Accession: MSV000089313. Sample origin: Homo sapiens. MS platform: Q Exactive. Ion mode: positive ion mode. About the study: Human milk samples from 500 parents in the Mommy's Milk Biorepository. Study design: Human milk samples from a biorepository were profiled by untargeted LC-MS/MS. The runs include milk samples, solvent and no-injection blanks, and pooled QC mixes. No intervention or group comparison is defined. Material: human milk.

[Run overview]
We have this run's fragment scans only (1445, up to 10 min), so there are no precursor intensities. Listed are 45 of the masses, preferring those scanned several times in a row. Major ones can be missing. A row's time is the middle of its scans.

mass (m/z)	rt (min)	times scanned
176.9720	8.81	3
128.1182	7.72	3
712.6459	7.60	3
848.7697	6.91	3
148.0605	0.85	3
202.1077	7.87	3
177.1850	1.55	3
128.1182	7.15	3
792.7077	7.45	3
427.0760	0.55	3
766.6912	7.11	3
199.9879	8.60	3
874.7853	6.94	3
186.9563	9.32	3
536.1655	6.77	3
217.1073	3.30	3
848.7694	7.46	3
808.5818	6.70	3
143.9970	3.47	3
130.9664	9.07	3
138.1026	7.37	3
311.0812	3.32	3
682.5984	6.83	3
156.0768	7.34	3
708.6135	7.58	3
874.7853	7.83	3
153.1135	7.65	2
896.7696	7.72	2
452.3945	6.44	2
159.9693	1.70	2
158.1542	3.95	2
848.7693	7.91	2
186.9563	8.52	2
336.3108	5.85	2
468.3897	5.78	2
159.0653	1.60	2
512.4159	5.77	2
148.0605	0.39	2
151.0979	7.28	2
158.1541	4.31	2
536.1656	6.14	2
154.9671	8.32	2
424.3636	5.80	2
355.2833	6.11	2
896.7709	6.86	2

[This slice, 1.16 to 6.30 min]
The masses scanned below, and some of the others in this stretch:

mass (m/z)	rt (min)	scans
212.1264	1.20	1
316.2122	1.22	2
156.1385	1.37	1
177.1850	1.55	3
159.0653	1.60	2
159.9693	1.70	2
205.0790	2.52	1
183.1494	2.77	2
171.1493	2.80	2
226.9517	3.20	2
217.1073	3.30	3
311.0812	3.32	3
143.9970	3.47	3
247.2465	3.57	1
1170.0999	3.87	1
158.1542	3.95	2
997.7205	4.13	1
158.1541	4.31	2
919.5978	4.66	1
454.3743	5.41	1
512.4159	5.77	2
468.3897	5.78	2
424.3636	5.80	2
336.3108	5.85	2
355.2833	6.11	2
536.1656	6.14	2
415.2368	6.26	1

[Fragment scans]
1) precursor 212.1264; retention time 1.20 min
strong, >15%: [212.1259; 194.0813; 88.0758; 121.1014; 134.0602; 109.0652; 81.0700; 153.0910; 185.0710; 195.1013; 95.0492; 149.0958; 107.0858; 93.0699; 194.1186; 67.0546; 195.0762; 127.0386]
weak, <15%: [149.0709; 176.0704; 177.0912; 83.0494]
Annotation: Low-mass fragments fit 149.0958 C10H13O+, 121.1014 C9H13+, 107.0858 C8H11+, 95.0492 C6H7O+, 93.0699 C7H9+, 88.0758 C4H10NO+, 83.0494 C5H7O+, 81.0700 C6H9+.

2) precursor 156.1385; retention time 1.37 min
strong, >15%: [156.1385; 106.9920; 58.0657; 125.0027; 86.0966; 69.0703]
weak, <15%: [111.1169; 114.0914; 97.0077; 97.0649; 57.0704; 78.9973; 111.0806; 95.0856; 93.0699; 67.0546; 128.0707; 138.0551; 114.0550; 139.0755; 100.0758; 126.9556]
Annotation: Tentative composition C9H18NO+. Estimated probability 0.69.
Peaks:
  57.0704 C4H9+
  58.0657 C3H8N+
  67.0546 C5H7+
  69.0703 C5H9+
  86.0966 C5H12N+
  93.0699 C7H9+
  95.0856 C7H11+
  97.0649 C6H9O+
  100.0758 C5H10NO+
  111.0806 C7H11O+
  111.1169 C8H15+
  114.0914 C6H12NO+
  156.1385 C9H18NO+ precursor

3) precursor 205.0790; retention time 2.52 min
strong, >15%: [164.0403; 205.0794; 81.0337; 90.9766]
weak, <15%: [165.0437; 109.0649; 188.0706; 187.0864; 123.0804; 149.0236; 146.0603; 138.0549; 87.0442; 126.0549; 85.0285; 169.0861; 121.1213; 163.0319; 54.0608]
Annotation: Tentative composition C11H13N2S+. The call may need more than this one scan.

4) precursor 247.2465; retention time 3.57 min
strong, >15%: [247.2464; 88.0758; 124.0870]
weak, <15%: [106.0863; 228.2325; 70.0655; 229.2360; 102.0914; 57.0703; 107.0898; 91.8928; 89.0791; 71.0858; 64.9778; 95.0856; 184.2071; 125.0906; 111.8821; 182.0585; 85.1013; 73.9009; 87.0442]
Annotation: The ion is C14H32NO2+. The selected precursor is its M+1 isotope peak. Estimated probability 0.95.

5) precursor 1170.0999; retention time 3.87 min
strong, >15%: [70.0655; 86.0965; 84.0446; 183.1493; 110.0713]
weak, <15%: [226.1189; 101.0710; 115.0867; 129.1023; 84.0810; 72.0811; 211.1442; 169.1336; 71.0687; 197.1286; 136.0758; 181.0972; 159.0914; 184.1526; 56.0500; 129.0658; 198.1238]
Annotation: Low-mass fragments fit 169.1336 C9H17N2O+, 129.1023 C6H13N2O+, 115.0867 C5H11N2O+, 110.0713 C5H8N3+, 101.0710 C4H9N2O+, 86.0965 C5H12N+, 84.0810 C5H10N+, 84.0446 C4H6NO+, 72.0811 C4H10N+, 70.0655 C4H8N+. Commonly read as 110.0713 (histidine immonium), 86.0965 (leucine or isoleucine immonium), 84.0446 (glutamate or glutamine fragment), though other structures fit.

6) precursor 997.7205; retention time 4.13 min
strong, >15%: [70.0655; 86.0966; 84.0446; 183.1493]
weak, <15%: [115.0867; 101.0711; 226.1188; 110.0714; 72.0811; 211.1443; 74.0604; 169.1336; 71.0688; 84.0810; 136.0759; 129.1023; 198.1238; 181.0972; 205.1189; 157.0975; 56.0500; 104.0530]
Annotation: Low-mass fragments fit 115.0867 C5H11N2O+, 110.0714 C5H8N3+, 101.0711 C4H9N2O+, 86.0966 C5H12N+, 84.0446 C4H6NO+, 74.0604 C3H8NO+, 72.0811 C4H10N+, 70.0655 C4H8N+. Commonly read as 86.0966 (leucine or isoleucine immonium), 84.0446 (glutamate or glutamine fragment), 70.0655 (proline immonium), though other structures fit.

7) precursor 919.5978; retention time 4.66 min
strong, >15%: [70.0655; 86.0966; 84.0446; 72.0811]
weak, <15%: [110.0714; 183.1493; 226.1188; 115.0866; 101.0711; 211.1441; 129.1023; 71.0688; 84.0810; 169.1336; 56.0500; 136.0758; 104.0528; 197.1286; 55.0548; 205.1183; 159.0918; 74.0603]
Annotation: Low-mass fragments fit 129.1023 C6H13N2O+, 115.0866 C5H11N2O+, 110.0714 C5H8N3+, 101.0711 C4H9N2O+, 86.0966 C5H12N+, 84.0446 C4H6NO+, 72.0811 C4H10N+, 70.0655 C4H8N+. Commonly read as 86.0966 (leucine or isoleucine immonium), 84.0446 (glutamate or glutamine fragment), 70.0655 (proline immonium), though other structures fit.

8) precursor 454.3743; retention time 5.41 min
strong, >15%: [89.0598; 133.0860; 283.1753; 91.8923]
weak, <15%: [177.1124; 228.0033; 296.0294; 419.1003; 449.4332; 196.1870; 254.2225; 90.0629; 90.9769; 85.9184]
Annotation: [M+NH4]+ of C23H48O7; a weak lead is CCCCCCCCCCCOCCOCCOCCOCCOCCOCCO or something close to it. Estimated probability 0.61. Class: Organooxygen compounds. A better scan would help confirm this.
Peaks:
  89.0598 C4H9O2+
  133.0860 C6H13O3+
  177.1124 C8H17O4+
  283.1753 C12H27O7+

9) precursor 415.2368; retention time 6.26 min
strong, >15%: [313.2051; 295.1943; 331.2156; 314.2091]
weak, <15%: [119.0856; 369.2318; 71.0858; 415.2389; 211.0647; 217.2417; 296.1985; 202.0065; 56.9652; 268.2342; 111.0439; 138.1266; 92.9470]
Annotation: Losses from the precursor: CH2O2 to 369.2318. Low-mass fragments fit 119.0856 C9H11+, 111.0439 C6H7O2+, 71.0858 C5H11+.

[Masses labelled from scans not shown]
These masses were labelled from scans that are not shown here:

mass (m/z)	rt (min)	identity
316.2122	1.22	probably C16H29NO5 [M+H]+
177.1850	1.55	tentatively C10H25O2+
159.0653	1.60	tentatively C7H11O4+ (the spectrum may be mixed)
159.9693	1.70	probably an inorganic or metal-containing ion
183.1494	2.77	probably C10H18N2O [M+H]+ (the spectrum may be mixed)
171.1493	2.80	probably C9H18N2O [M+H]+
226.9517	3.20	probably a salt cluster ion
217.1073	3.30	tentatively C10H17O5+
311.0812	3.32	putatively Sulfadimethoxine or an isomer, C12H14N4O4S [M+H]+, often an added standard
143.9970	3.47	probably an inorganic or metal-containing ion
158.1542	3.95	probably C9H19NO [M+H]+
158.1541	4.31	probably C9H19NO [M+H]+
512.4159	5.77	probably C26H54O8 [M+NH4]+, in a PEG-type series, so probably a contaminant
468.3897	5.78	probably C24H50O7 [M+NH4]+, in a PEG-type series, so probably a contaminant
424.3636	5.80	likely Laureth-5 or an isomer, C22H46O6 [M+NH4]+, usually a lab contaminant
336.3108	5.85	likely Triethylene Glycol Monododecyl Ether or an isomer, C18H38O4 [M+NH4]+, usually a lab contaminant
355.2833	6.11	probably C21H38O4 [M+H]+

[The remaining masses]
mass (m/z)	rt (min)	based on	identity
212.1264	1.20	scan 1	unknown
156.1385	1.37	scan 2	tentatively C9H18NO+
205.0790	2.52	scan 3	tentatively C11H13N2S+
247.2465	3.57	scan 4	perhaps an isotope peak of C14H32NO2+
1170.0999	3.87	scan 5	unknown
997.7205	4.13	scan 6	unknown
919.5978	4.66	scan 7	unknown
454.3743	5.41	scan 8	tentatively CCCCCCCCCCCOCCOCCOCCOCCOCCOCCO or an isomer, C23H48O7 [M+NH4]+, usually a lab contaminant
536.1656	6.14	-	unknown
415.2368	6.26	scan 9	unknown